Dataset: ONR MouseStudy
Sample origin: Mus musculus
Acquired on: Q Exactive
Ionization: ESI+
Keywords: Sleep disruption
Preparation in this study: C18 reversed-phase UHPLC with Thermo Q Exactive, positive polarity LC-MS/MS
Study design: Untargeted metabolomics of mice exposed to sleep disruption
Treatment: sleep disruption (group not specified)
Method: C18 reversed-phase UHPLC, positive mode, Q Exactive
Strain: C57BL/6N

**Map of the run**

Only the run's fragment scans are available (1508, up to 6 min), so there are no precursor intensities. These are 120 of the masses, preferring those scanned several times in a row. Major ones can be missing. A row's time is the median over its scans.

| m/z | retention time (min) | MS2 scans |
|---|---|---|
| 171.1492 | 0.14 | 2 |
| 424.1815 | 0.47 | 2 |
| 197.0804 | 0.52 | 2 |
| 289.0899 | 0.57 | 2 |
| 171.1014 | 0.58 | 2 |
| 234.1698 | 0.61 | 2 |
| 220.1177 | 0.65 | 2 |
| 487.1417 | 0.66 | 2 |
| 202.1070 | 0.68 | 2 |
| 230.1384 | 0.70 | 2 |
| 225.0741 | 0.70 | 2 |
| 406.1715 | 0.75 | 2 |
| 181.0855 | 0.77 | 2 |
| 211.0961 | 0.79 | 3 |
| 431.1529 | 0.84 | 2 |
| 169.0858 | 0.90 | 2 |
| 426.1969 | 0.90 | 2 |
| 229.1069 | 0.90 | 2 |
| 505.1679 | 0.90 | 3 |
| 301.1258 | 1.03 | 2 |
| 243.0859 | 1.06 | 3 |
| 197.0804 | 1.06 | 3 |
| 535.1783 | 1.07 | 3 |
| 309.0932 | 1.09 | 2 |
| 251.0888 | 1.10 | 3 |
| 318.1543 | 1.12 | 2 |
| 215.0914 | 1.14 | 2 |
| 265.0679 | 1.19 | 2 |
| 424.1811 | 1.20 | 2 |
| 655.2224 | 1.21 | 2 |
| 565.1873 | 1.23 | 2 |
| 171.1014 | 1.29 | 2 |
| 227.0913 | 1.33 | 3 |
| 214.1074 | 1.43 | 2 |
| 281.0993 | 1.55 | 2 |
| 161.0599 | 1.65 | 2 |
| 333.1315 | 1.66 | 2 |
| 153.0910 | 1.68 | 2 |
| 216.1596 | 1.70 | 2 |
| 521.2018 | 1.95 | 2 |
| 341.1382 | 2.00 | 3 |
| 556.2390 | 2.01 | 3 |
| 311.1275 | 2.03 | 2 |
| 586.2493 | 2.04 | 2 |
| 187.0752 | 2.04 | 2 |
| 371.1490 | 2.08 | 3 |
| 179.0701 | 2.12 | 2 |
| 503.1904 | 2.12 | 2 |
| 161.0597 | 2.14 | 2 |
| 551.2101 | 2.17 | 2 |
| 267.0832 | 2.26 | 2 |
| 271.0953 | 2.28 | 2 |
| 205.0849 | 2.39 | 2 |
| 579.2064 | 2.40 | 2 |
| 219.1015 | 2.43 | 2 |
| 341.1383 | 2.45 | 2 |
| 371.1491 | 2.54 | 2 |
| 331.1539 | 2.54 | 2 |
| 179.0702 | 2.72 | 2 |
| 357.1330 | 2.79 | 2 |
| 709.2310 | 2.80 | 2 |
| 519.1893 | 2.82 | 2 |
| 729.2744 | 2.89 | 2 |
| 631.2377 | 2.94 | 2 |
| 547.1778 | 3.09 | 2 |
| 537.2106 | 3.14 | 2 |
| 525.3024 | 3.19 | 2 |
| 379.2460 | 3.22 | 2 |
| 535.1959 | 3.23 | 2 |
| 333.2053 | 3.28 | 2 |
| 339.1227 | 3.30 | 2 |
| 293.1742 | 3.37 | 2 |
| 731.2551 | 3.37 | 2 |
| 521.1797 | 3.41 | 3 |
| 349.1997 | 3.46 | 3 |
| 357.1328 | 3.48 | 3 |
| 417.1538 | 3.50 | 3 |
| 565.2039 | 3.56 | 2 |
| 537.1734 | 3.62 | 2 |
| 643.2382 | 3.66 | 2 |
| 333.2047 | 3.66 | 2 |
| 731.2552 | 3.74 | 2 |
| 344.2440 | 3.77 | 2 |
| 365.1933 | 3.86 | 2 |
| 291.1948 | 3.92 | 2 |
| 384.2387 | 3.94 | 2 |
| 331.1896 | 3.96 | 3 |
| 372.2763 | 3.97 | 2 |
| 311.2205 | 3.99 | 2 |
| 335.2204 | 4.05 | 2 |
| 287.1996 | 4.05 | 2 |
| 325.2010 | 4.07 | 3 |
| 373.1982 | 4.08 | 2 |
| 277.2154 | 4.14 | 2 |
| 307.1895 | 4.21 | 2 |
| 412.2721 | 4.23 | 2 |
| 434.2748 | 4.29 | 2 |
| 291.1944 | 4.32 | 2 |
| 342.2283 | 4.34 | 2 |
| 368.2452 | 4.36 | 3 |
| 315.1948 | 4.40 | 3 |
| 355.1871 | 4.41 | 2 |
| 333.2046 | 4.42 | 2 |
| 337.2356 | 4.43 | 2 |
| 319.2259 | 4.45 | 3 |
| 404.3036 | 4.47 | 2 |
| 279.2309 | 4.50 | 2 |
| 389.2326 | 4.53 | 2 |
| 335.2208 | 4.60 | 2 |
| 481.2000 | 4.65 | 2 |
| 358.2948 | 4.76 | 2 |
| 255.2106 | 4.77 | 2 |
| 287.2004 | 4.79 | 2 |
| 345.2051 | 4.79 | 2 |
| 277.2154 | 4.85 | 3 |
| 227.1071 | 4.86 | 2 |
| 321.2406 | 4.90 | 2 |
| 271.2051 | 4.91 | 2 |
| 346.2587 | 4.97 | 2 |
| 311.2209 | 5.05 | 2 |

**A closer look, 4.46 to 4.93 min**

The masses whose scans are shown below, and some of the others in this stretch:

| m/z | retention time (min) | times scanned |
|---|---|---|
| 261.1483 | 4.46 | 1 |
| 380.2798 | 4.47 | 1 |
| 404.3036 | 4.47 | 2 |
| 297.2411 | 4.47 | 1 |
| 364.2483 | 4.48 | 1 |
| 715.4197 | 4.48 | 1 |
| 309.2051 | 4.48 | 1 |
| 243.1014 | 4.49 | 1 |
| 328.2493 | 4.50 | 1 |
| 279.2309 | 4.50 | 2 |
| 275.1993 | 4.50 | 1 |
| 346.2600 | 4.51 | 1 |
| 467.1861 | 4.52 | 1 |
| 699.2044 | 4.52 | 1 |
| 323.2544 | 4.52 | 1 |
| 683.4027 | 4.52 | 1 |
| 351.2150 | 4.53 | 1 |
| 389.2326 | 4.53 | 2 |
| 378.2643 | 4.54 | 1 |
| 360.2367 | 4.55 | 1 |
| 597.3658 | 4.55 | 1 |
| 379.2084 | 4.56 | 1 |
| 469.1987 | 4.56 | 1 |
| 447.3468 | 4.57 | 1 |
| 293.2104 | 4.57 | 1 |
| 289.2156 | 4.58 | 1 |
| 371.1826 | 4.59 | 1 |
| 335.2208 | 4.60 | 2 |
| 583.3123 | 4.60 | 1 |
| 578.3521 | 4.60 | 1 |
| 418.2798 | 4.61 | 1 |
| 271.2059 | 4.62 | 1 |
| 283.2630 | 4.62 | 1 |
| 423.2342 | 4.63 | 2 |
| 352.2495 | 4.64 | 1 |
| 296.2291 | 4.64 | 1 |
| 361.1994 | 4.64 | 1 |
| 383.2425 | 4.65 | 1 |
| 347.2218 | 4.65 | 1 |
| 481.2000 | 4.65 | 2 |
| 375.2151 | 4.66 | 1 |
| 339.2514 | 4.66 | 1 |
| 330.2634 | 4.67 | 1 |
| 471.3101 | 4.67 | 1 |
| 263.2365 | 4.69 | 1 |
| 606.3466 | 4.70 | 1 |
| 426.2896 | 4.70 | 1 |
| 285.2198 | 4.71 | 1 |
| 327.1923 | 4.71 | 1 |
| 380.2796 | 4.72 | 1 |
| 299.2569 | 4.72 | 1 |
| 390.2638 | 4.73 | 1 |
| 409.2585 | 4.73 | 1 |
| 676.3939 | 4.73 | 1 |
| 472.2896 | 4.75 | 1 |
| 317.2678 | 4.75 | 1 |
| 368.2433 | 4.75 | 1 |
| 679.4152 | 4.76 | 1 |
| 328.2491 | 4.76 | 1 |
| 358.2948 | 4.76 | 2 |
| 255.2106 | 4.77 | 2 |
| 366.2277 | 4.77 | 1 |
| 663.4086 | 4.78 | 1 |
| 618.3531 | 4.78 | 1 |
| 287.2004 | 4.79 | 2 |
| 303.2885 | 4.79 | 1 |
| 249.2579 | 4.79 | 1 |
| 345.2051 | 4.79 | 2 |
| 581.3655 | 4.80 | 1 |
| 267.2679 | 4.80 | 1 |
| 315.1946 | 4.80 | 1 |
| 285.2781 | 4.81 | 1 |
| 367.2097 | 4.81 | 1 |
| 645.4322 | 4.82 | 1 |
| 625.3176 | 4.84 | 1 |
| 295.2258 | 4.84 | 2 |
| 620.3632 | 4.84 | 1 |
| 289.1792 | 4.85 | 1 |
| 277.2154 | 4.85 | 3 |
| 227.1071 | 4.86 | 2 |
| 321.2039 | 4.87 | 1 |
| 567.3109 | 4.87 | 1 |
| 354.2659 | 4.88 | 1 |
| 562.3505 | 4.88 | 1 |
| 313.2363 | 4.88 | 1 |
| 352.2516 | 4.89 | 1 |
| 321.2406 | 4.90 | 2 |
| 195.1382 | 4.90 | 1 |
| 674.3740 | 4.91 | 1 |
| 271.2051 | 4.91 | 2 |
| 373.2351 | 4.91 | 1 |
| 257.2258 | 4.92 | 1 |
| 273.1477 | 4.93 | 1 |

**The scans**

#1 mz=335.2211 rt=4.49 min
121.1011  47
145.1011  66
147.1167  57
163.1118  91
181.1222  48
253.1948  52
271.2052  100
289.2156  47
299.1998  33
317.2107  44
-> Ion formula C20H31O4+; adduct and structure open. Confidence 1.00.
Assigned peaks:
- 317.2107 C20H29O3+
- 299.1998 C20H27O2+
- 289.2156 C19H29O2+
- 271.2052 C19H27O+
- 253.1948 C19H25+
- 181.1222 C11H17O2+
- 163.1118 C11H15O+
- 147.1167 C11H15+
- 145.1011 C11H13+
- 121.1011 C9H13+

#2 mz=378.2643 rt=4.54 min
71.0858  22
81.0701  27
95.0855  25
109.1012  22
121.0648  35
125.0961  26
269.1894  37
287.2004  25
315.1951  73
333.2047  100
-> C22H36NO4+; most likely C22H32O4 as [M+NH4]+. No structure assigned. A better scan would help confirm this. Confidence 0.85.
Assigned peaks:
- 333.2047 C20H29O4+
- 315.1951 C20H27O3+
- 287.2004 C19H27O2+
- 269.1894 C19H25O+
- 125.0961 C8H13O+
- 109.1012 C8H13+
- 95.0855 C7H11+
- 81.0701 C6H9+
- 71.0858 C5H11+

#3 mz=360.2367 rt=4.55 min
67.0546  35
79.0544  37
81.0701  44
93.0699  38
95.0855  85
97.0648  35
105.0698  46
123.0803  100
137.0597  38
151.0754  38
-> Formula candidates: C18H34NO6+ 0.71. If C18H34NO6+: assigned ions: 151.0754 C9H11O2+, 123.0803 C8H11O+, 105.0698 C8H9+, 97.0648 C6H9O+, 95.0855 C7H11+, 93.0699 C7H9+, 81.0701 C6H9+, 79.0544 C6H7+, 67.0546 C5H7+. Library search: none.

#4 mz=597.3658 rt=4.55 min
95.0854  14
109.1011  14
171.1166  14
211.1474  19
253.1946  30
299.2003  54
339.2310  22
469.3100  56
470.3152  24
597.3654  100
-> Ion formula probably C33H49N4O6+. A better scan would help confirm this. Confidence 0.65.
Assigned peaks:
- 597.3654 C33H49N4O6+ precursor
- 469.3100 C31H39N3O+•
- 339.2310 C23H31O2+
- 299.2003 C20H27O2+
- 253.1946 C19H25+
- 211.1474 C16H19+
- 171.1166 C13H15+
- 109.1011 C8H13+
- 95.0854 C7H11+
Candidates for C33H48N4O6 [M+H]+, with the chance of each:
- Stercobilinogen, CCC1C(=O)NC(Cc2[nH]c(Cc3[nH]c(CC4NC(=O)C(C)C4CC)c(C)c3CCC(=O)O)c(CCC(=O)O)c2C)C1C (0.38)
- not listed (0.62)

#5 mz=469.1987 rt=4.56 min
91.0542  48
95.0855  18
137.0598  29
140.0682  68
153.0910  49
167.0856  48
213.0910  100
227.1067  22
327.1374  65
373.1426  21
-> Small ions: 95.0855 C7H11+, 91.0542 C7H7+. Commonly read as 91.0542 (benzyl or tropylium), though other structures fit. Formula: undetermined. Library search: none.

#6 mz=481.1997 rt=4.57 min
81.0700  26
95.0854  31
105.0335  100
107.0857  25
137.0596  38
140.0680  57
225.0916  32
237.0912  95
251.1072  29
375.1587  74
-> C31H29O5+; most likely C31H28O5 as [M+H]+. No structure assigned. Confidence 0.74.
Assigned peaks:
- 375.1587 C24H23O4+
- 251.1072 C17H15O2+
- 237.0912 C16H13O2+
- 225.0916 C15H13O2+
- 107.0857 C8H11+
- 105.0335 C7H5O+
- 95.0854 C7H11+
- 81.0700 C6H9+

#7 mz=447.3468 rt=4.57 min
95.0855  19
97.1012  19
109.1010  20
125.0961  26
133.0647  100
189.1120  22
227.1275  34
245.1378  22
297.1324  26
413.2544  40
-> Ion formula probably C28H47O4+. A better scan would help confirm this. Confidence 0.67.
Assigned peaks:
- 227.1275 C12H19O4+
- 189.1120 C9H17O4+
- 133.0647 C9H9O+
- 125.0961 C8H13O+
- 109.1010 C8H13+
- 97.1012 C7H13+
- 95.0855 C7H11+

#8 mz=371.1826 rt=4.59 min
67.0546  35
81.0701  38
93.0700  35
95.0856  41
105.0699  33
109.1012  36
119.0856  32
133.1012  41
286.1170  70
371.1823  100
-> Ion formula probably C20H28NaO5+. Another ion of the same compound would help confirm this. Confidence 0.69.
Assigned peaks:
- 371.1823 C20H28NaO5+ precursor
- 286.1170 C15H19NaO4+•
- 133.1012 C10H13+
- 119.0856 C9H11+
- 109.1012 C8H13+
- 105.0699 C8H9+
- 95.0856 C7H11+
- 93.0700 C7H9+
- 81.0701 C6H9+
- 67.0546 C5H7+

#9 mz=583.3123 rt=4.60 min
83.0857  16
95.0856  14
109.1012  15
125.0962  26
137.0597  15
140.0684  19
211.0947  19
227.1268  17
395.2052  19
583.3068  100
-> Ion formula probably C28H48NaO11+.
Assigned peaks:
- 583.3068 C28H48NaO11+ precursor
- 227.1268 C12H19O4+
- 211.0947 C9H16NaO4+
- 125.0962 C8H13O+
- 109.1012 C8H13+
- 95.0856 C7H11+
- 83.0857 C6H11+

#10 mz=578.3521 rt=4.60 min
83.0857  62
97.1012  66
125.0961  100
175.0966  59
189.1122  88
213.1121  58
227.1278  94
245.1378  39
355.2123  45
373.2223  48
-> Ion formula probably C28H52NO11+.
Assigned peaks:
- 373.2223 C19H33O7+
- 355.2123 C19H31O6+
- 245.1378 C12H21O5+
- 227.1278 C12H19O4+
- 213.1121 C11H17O4+
- 189.1122 C9H17O4+
- 175.0966 C8H15O4+
- 125.0961 C8H13O+
- 97.1012 C7H13+
- 83.0857 C6H11+

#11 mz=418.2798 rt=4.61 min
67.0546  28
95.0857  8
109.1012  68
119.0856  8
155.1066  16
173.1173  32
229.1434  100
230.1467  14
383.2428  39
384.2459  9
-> Ion formula probably C21H40NO7+.
Assigned peaks:
- 383.2428 C21H35O6+
- 229.1434 C12H21O4+
- 173.1173 C9H17O3+
- 155.1066 C9H15O2+
- 119.0856 C9H11+
- 109.1012 C8H13+
- 95.0857 C7H11+
- 67.0546 C5H7+

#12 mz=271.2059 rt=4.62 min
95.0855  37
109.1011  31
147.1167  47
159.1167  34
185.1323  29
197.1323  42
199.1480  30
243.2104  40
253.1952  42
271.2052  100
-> Ion formula C19H27O+; adduct and structure open. Confidence 1.00. Class: Steroids and steroid derivatives.
Assigned peaks:
- 271.2052 C19H27O+ precursor
- 253.1952 C19H25+
- 243.2104 C18H27+
- 199.1480 C15H19+
- 197.1323 C15H17+
- 185.1323 C14H17+
- 159.1167 C12H15+
- 147.1167 C11H15+
- 109.1011 C8H13+
- 95.0855 C7H11+

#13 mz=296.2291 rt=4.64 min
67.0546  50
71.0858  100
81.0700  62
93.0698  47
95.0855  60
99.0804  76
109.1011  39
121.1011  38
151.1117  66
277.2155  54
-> Ion formula probably C18H31O3+. What was isolated is the M+1 isotope of that ion. Confidence 0.82.

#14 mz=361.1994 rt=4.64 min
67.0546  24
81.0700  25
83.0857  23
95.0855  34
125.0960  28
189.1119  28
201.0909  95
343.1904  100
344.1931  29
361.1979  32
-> Ion formula probably C19H30NaO5+. Another ion of the same compound would help confirm this. Confidence 0.86.
Assigned peaks:
- 361.1979 C19H30NaO5+ precursor
- 189.1119 C9H17O4+
- 125.0960 C8H13O+
- 95.0855 C7H11+
- 83.0857 C6H11+
- 81.0700 C6H9+
- 67.0546 C5H7+

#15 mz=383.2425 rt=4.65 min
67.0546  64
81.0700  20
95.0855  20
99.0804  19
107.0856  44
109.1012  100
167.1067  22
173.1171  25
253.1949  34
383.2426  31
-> Ion formula probably C21H35O6+. The call may need more than this one scan. Confidence 0.58.
Assigned peaks:
- 383.2426 C21H35O6+ precursor
- 253.1949 C19H25+
- 173.1171 C9H17O3+
- 167.1067 C10H15O2+
- 109.1012 C8H13+
- 107.0856 C8H11+
- 99.0804 C6H11O+
- 95.0855 C7H11+
- 81.0700 C6H9+
- 67.0546 C5H7+

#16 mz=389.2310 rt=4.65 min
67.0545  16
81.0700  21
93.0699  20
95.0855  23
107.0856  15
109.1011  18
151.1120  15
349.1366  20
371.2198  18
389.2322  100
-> Ion formula probably C23H33O5+. Confidence 0.61.
Assigned peaks:
- 389.2322 C23H33O5+ precursor
- 371.2198 C23H31O4+
- 151.1120 C10H15O+
- 109.1011 C8H13+
- 107.0856 C8H11+
- 95.0855 C7H11+
- 93.0699 C7H9+
- 81.0700 C6H9+
- 67.0545 C5H7+

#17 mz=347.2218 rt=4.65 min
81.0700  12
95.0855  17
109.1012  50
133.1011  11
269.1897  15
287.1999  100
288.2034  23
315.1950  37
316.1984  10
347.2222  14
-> C21H31O4+; most likely C21H30O4 as [M+H]+. No structure assigned. Confidence 0.82. Class: Prenol lipids.
Assigned peaks:
- 347.2222 C21H31O4+ precursor
- 315.1950 C20H27O3+
- 287.1999 C19H27O2+
- 269.1897 C19H25O+
- 133.1011 C10H13+
- 109.1012 C8H13+
- 95.0855 C7H11+
- 81.0700 C6H9+

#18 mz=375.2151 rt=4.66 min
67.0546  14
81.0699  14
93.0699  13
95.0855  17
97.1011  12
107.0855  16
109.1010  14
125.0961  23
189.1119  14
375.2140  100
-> Ion formula probably C22H31O5+. Confidence 0.63.
Assigned peaks:
- 375.2140 C22H31O5+ precursor
- 189.1119 C9H17O4+
- 125.0961 C8H13O+
- 109.1010 C8H13+
- 107.0855 C8H11+
- 97.1011 C7H13+
- 95.0855 C7H11+
- 93.0699 C7H9+
- 81.0699 C6H9+
- 67.0546 C5H7+

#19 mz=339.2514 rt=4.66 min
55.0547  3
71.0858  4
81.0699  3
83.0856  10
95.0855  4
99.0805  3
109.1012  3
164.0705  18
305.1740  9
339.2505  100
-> Ion formula probably C20H35O4+. Confidence 0.81.
Assigned peaks:
- 339.2505 C20H35O4+ precursor
- 109.1012 C8H13+
- 99.0805 C6H11O+
- 95.0855 C7H11+
- 83.0856 C6H11+
- 81.0699 C6H9+
- 71.0858 C5H11+
- 55.0547 C4H7+

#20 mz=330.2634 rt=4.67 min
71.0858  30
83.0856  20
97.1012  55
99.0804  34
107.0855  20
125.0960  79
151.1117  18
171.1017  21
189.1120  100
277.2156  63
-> C18H36NO4+; most likely C18H32O4 as [M+NH4]+. No structure assigned. Confidence 0.98. Class: Fatty Acyls.
Assigned peaks:
- 277.2156 C18H29O2+
- 189.1120 C9H17O4+
- 171.1017 C9H15O3+
- 151.1117 C10H15O+
- 125.0960 C8H13O+
- 107.0855 C8H11+
- 99.0804 C6H11O+
- 97.1012 C7H13+
- 83.0856 C6H11+
- 71.0858 C5H11+

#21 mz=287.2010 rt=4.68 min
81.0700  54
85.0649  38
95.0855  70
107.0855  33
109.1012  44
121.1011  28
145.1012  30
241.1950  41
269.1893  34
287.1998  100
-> Ion formula C19H27O2+; adduct and structure open. Confidence 1.00.
Assigned peaks:
- 287.1998 C19H27O2+ precursor
- 269.1893 C19H25O+
- 241.1950 C18H25+
- 145.1012 C11H13+
- 121.1011 C9H13+
- 109.1012 C8H13+
- 107.0855 C8H11+
- 95.0855 C7H11+
- 85.0649 C5H9O+
- 81.0700 C6H9+

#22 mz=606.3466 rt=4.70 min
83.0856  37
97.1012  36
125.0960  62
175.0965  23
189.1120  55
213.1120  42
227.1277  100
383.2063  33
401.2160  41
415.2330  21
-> Ion formula probably C29H52NO12+.
Assigned peaks:
- 415.2330 C21H35O8+
- 401.2160 C20H33O8+
- 383.2063 C20H31O7+
- 227.1277 C12H19O4+
- 213.1120 C11H17O4+
- 189.1120 C9H17O4+
- 175.0965 C8H15O4+
- 125.0960 C8H13O+
- 97.1012 C7H13+
- 83.0856 C6H11+

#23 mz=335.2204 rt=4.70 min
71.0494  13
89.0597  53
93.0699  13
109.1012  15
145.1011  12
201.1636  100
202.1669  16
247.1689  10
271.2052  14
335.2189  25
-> Elutes with scan 20, and the two masses fit one molecule, C18H32O4, as [M+NH4]+ there and [M+Na]+ here. From this scan alone: Ion formula C20H31O4+; adduct and structure open. Confidence 1.00.
Assigned peaks:
- 335.2189 C20H31O4+ precursor
- 271.2052 C19H27O+
- 247.1689 C16H23O2+
- 201.1636 C15H21+
- 145.1011 C11H13+
- 109.1012 C8H13+
- 93.0699 C7H9+
- 71.0494 C4H7O+

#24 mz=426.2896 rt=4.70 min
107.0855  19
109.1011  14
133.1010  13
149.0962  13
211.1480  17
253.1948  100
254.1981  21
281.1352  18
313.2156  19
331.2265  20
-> Small ions: 133.1010 C10H13+, 109.1011 C8H13+, 107.0855 C8H11+. Formula: undetermined. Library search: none.

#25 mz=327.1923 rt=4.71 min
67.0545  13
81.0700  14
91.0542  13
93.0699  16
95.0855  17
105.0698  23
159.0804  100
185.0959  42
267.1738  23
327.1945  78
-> Small ions: 105.0698 C8H9+, 95.0855 C7H11+, 93.0699 C7H9+, 91.0542 C7H7+, 81.0700 C6H9+, 67.0545 C5H7+. Formula candidates: C19H28NaO3+ 0.10. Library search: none.

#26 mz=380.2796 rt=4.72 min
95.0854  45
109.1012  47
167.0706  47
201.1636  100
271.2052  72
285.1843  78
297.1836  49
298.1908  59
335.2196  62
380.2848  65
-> Formula candidates: C22H38NO4+ 0.62. If C22H38NO4+: peaks explained: 335.2196 C20H31O4+, 285.1843 C19H25O2+, 271.2052 C19H27O+, 201.1636 C15H21+, 167.0706 C9H11O3+, 109.1012 C8H13+, 95.0854 C7H11+. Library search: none.

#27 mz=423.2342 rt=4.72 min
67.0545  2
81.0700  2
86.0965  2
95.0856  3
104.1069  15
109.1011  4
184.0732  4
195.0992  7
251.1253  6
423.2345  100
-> Small ions: 109.1011 C8H13+, 104.1069 C5H14NO+, 95.0856 C7H11+, 86.0965 C5H12N+, 81.0700 C6H9+, 67.0545 C5H7+. Commonly read as 104.1069 (choline), though other structures fit. Formula: undetermined. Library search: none.

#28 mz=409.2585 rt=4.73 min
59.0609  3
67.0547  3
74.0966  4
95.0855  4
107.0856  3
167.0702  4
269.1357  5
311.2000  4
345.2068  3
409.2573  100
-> Ion formula probably C23H37O6+. Another ion of the same compound would help confirm this. Confidence 0.64.
Assigned peaks:
- 409.2573 C23H37O6+ precursor
- 345.2068 C21H29O4+
- 311.2000 C21H27O2+
- 167.0702 C9H11O3+
- 107.0856 C8H11+
- 95.0855 C7H11+
- 67.0547 C5H7+

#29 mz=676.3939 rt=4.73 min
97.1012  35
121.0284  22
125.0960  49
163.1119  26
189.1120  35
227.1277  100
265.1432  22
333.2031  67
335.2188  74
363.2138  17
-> Small ions: 97.1012 C7H13+. Formula: undetermined. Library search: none.

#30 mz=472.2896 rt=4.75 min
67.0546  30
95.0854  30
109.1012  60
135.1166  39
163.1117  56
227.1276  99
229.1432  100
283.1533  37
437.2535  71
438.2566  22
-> C24H42NO8+; most likely C24H38O8 as [M+NH4]+. No structure assigned. Confidence 0.92.
Assigned peaks:
- 437.2535 C24H37O7+
- 283.1533 C15H23O5+
- 229.1432 C12H21O4+
- 227.1276 C12H19O4+
- 163.1117 C11H15O+
- 135.1166 C10H15+
- 109.1012 C8H13+
- 95.0854 C7H11+
- 67.0546 C5H7+

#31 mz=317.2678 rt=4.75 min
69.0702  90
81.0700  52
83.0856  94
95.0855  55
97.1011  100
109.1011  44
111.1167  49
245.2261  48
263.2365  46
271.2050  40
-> [M+H]+ of C18H36O4; probably 9,10-Dihydroxystearic acid, CCCCCCCCC(O)C(O)CCCCCCCC(=O)O or a near isomer. Confidence 0.82. Class: Fatty Acyls.
Assigned peaks:
- 263.2365 C18H31O+
- 245.2261 C18H29+
- 111.1167 C8H15+
- 109.1011 C8H13+
- 97.1011 C7H13+
- 95.0855 C7H11+
- 83.0856 C6H11+
- 81.0700 C6H9+
- 69.0702 C5H9+

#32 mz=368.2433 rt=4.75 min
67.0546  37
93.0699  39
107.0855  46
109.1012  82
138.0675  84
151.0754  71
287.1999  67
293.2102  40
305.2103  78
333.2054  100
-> C20H34NO5+; most likely C20H30O5 as [M+NH4]+. No structure assigned. Confidence 0.97.
Assigned peaks:
- 333.2054 C20H29O4+
- 305.2103 C19H29O3+
- 293.2102 C18H29O3+
- 287.1999 C19H27O2+
- 151.0754 C9H11O2+
- 138.0675 C8H10O2+•
- 109.1012 C8H13+
- 107.0855 C8H11+
- 93.0699 C7H9+
- 67.0546 C5H7+

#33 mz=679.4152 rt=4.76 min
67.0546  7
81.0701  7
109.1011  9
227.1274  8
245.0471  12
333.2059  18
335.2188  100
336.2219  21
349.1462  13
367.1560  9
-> Small ions: 109.1011 C8H13+, 81.0701 C6H9+, 67.0546 C5H7+. Formula: undetermined. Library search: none.

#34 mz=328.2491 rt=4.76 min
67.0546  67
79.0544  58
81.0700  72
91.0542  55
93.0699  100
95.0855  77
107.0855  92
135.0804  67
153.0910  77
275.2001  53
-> Ion formula probably C18H34NO4+. Confidence 0.74.
Assigned peaks:
- 275.2001 C18H27O2+
- 153.0910 C9H13O2+
- 135.0804 C9H11O+
- 107.0855 C8H11+
- 95.0855 C7H11+
- 93.0699 C7H9+
- 91.0542 C7H7+
- 81.0700 C6H9+
- 79.0544 C6H7+
- 67.0546 C5H7+

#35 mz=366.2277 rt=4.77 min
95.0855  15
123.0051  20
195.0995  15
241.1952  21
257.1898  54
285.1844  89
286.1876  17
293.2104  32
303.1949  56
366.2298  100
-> Ion formula probably C20H32NO5+. Confidence 0.63.
Assigned peaks:
- 366.2298 C20H32NO5+ precursor
- 303.1949 C19H27O3+
- 293.2104 C18H29O3+
- 285.1844 C19H25O2+
- 257.1898 C18H25O+
- 241.1952 C18H25+
- 95.0855 C7H11+

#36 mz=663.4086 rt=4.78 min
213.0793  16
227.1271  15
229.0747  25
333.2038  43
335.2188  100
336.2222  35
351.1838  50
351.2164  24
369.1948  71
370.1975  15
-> Formula: undetermined. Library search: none.

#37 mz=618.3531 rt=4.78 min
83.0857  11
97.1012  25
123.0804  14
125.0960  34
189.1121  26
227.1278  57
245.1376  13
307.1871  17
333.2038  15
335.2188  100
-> Small ions: 97.1012 C7H13+, 83.0857 C6H11+. Formula: undetermined. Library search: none.

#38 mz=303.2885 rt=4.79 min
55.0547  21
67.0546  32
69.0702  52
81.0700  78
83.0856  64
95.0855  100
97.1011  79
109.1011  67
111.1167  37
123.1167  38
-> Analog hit: 9,10-Dihydroxystearic acid | CCCCCCCCC(O)C(O)CCCCCCCC(=O)O | [M+H-H2O]+ | delta +4.0313 | +H4. Ion formula C18H39O3+. Reads as four more hydrogens. The formula is firmer than the structure.
Assigned peaks:
- 123.1167 C9H15+
- 111.1167 C8H15+
- 109.1011 C8H13+
- 97.1011 C7H13+
- 95.0855 C7H11+
- 83.0856 C6H11+
- 81.0700 C6H9+
- 69.0702 C5H9+
- 67.0546 C5H7+
- 55.0547 C4H7+

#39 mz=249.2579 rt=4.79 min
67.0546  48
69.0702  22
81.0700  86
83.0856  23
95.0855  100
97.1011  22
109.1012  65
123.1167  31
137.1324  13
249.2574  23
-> Ion formula C18H33+; adduct and structure open. Confidence 1.00.
Assigned peaks:
- 249.2574 C18H33+ precursor
- 137.1324 C10H17+
- 123.1167 C9H15+
- 109.1012 C8H13+
- 97.1011 C7H13+
- 95.0855 C7H11+
- 83.0856 C6H11+
- 81.0700 C6H9+
- 69.0702 C5H9+
- 67.0546 C5H7+

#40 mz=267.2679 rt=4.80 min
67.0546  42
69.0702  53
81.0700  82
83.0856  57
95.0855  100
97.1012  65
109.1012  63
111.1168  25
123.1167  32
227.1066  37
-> A weak lead: FOH 18:2, C18H34O, [M+H]+. Confidence 0.52.
Assigned peaks:
- 123.1167 C9H15+
- 111.1168 C8H15+
- 109.1012 C8H13+
- 97.1012 C7H13+
- 95.0855 C7H11+
- 83.0856 C6H11+
- 81.0700 C6H9+
- 69.0702 C5H9+
- 67.0546 C5H7+

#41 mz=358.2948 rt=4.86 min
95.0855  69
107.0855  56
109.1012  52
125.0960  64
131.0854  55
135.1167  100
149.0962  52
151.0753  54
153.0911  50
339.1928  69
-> Ion formula C20H40NO4+; adduct and structure open. Confidence 0.95. Class: Fatty Acyls. A better scan would help confirm this.
Assigned peaks:
- 153.0911 C9H13O2+
- 151.0753 C9H11O2+
- 149.0962 C10H13O+
- 135.1167 C10H15+
- 131.0854 C10H11+
- 125.0960 C8H13O+
- 109.1012 C8H13+
- 107.0855 C8H11+
- 95.0855 C7H11+

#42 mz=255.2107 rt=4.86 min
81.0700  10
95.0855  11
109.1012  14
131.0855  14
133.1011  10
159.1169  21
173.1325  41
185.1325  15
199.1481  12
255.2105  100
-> Ion formula C19H27+; adduct and structure open. Confidence 1.00.
Assigned peaks:
- 255.2105 C19H27+ precursor
- 199.1481 C15H19+
- 185.1325 C14H17+
- 173.1325 C13H17+
- 159.1169 C12H15+
- 133.1011 C10H13+
- 131.0855 C10H11+
- 109.1012 C8H13+
- 95.0855 C7H11+
- 81.0700 C6H9+

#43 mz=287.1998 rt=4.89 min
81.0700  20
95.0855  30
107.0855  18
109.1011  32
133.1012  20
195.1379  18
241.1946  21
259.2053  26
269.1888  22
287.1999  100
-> Ion formula C19H27O2+; adduct and structure open. Confidence 1.00.
Assigned peaks:
- 287.1999 C19H27O2+ precursor
- 269.1888 C19H25O+
- 259.2053 C18H27O+
- 241.1946 C18H25+
- 195.1379 C12H19O2+
- 133.1012 C10H13+
- 109.1011 C8H13+
- 107.0855 C8H11+
- 95.0855 C7H11+
- 81.0700 C6H9+

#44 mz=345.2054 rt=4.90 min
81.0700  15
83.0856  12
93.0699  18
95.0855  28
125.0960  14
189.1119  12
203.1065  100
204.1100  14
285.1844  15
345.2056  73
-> C21H29O4+; most likely C21H28O4 as [M+H]+. No structure assigned. Confidence 0.90. Class: Prenol lipids.
Assigned peaks:
- 345.2056 C21H29O4+ precursor
- 285.1844 C19H25O2+
- 203.1065 C13H15O2+
- 189.1119 C9H17O4+
- 125.0960 C8H13O+
- 95.0855 C7H11+
- 93.0699 C7H9+
- 83.0856 C6H11+
- 81.0700 C6H9+

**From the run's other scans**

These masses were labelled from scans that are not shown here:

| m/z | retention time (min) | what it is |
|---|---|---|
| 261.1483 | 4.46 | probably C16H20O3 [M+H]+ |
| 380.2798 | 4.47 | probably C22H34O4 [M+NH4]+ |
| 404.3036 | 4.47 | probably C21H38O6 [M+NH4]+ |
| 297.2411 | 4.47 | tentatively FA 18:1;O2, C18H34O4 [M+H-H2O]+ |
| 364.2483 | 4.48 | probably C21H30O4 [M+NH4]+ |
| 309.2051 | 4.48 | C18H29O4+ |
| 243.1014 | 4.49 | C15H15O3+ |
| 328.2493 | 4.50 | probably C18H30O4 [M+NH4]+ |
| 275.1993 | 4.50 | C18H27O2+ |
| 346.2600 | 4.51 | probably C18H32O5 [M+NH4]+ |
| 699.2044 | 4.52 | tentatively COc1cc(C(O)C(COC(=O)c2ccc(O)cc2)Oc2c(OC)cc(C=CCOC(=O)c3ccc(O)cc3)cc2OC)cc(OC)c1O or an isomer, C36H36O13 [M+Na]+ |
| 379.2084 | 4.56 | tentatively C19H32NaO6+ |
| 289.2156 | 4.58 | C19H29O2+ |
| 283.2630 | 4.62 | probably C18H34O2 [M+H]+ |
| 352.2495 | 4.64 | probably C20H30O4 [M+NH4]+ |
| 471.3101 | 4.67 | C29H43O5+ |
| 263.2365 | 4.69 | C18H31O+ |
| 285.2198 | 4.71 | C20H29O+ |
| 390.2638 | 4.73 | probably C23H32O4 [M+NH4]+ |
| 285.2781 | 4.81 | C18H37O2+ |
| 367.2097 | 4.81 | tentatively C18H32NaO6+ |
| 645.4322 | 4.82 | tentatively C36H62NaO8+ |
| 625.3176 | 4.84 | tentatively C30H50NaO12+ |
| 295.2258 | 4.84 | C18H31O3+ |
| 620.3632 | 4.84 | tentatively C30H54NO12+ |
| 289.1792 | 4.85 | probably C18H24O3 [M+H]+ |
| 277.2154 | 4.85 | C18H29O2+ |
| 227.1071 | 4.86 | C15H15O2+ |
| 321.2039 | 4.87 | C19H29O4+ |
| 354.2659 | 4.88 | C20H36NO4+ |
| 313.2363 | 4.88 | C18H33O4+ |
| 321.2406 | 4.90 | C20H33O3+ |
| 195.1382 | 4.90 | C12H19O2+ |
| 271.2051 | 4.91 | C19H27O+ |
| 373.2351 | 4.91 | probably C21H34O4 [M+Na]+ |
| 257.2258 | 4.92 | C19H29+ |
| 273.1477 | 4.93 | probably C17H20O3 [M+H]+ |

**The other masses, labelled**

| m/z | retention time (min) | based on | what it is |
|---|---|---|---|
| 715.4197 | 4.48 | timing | probably [2M+Na]+ of the molecule that gives 364.2483 (C21H30O4) |
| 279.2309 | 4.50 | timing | probably [M+H-2H2O]+ of the molecule that gives 297.2411 (tentatively FA 18:1;O2) |
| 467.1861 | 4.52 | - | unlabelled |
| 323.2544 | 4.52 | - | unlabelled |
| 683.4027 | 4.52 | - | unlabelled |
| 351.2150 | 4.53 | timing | probably [M+Na]+ of the molecule that gives 346.2600 (C18H32O5) |
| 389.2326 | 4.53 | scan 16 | tentatively C23H33O5+ |
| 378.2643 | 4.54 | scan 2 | probably C22H32O4 [M+NH4]+ |
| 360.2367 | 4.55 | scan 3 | unlabelled |
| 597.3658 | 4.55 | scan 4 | tentatively C33H49N4O6+ |
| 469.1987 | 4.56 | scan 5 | unlabelled |
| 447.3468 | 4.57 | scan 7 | tentatively C28H47O4+ |
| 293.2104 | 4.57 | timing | probably [M+H-2H2O]+ of the molecule that gives 346.2600 (C18H32O5) |
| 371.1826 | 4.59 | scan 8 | tentatively C20H28NaO5+ |
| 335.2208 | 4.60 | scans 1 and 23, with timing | C20H31O4+, though it may just be [M+Na]+ of the molecule that gives 330.2634 (C18H32O4) |
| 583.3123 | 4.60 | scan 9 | tentatively C28H48NaO11+ |
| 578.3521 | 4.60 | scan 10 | tentatively C28H52NO11+ |
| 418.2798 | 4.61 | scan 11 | tentatively C21H40NO7+ |
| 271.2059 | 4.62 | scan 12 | C19H27O+ |
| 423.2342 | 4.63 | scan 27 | unlabelled |
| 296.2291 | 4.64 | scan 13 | perhaps an isotope peak of C18H31O3+ |
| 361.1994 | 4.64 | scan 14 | tentatively C19H30NaO5+ |
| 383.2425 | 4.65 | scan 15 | tentatively C21H35O6+ |
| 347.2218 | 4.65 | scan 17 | probably C21H30O4 [M+H]+ |
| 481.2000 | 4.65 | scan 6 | probably C31H28O5 [M+H]+ |
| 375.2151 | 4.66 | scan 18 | tentatively C22H31O5+ |
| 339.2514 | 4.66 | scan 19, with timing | tentatively C20H35O4+, though it may just be [M+Na]+ of the molecule that gives 317.2678 (likely 9,10-Dihydroxystearic acid or an isomer) |
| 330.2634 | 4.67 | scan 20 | probably C18H32O4 [M+NH4]+ |
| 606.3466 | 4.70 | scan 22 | tentatively C29H52NO12+ |
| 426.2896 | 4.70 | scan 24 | unlabelled |
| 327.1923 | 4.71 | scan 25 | unlabelled |
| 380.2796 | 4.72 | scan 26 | unlabelled |
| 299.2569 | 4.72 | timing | probably [M+H-H2O]+ of the molecule that gives 317.2678 (likely 9,10-Dihydroxystearic acid or an isomer) |
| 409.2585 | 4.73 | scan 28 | tentatively C23H37O6+ |
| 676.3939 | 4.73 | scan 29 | unlabelled |
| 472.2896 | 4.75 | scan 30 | probably C24H38O8 [M+NH4]+ |
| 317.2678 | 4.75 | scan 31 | likely 9,10-Dihydroxystearic acid or an isomer, C18H36O4 [M+H]+ |
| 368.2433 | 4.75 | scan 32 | probably C20H30O5 [M+NH4]+ |
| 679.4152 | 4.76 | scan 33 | unlabelled |
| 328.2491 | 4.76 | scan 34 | tentatively C18H34NO4+ |
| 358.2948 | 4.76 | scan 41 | probably C20H40NO4+ |
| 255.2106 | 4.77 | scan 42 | C19H27+ |
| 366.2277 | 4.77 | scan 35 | tentatively C20H32NO5+ |
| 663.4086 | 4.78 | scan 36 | unlabelled |
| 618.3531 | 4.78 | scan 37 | unlabelled |
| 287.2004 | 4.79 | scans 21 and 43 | C19H27O2+ |
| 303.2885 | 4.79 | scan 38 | C18H39O3+ |
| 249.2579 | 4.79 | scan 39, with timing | probably [M+H-H2O]+ of the molecule that gives 267.2679 (tentatively FOH 18:2) |
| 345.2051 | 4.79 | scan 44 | probably C21H28O4 [M+H]+ |
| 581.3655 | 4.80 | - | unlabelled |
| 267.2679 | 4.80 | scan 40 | tentatively FOH 18:2, C18H34O [M+H]+ |
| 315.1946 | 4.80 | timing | probably [M+H-2H2O]+ of the molecule that gives 368.2433 (C20H30O5) |
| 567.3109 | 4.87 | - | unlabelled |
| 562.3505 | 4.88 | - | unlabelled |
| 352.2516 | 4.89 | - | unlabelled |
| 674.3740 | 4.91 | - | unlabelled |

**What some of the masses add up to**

- At 4.47 min, 2 masses probably come from one molecule, tentatively FA 18:1;O2 (C18H34O4): 297.2411 [M+H-H2O]+ and 279.2309 [M+H-2H2O]+.
- At 4.48 min, 2 masses probably come from one molecule, C21H30O4: 364.2483 [M+NH4]+ and 715.4197 [2M+Na]+.
- At 4.51 min, 3 masses probably come from one molecule, C18H32O5: 346.2600 [M+NH4]+, 351.2150 [M+Na]+ and 293.2104 [M+H-2H2O]+.
- At 4.75 min, 2 masses probably come from one molecule, likely 9,10-Dihydroxystearic acid or an isomer (C18H36O4): 317.2678 [M+H]+ and 299.2569 [M+H-H2O]+.
- At 4.75 min, 2 masses probably come from one molecule, C20H30O5: 368.2433 [M+NH4]+ and 315.1946 [M+H-2H2O]+.
- At 4.80 min, 2 masses probably come from one molecule, tentatively FOH 18:2 (C18H34O): 267.2679 [M+H]+ and 249.2579 [M+H-H2O]+.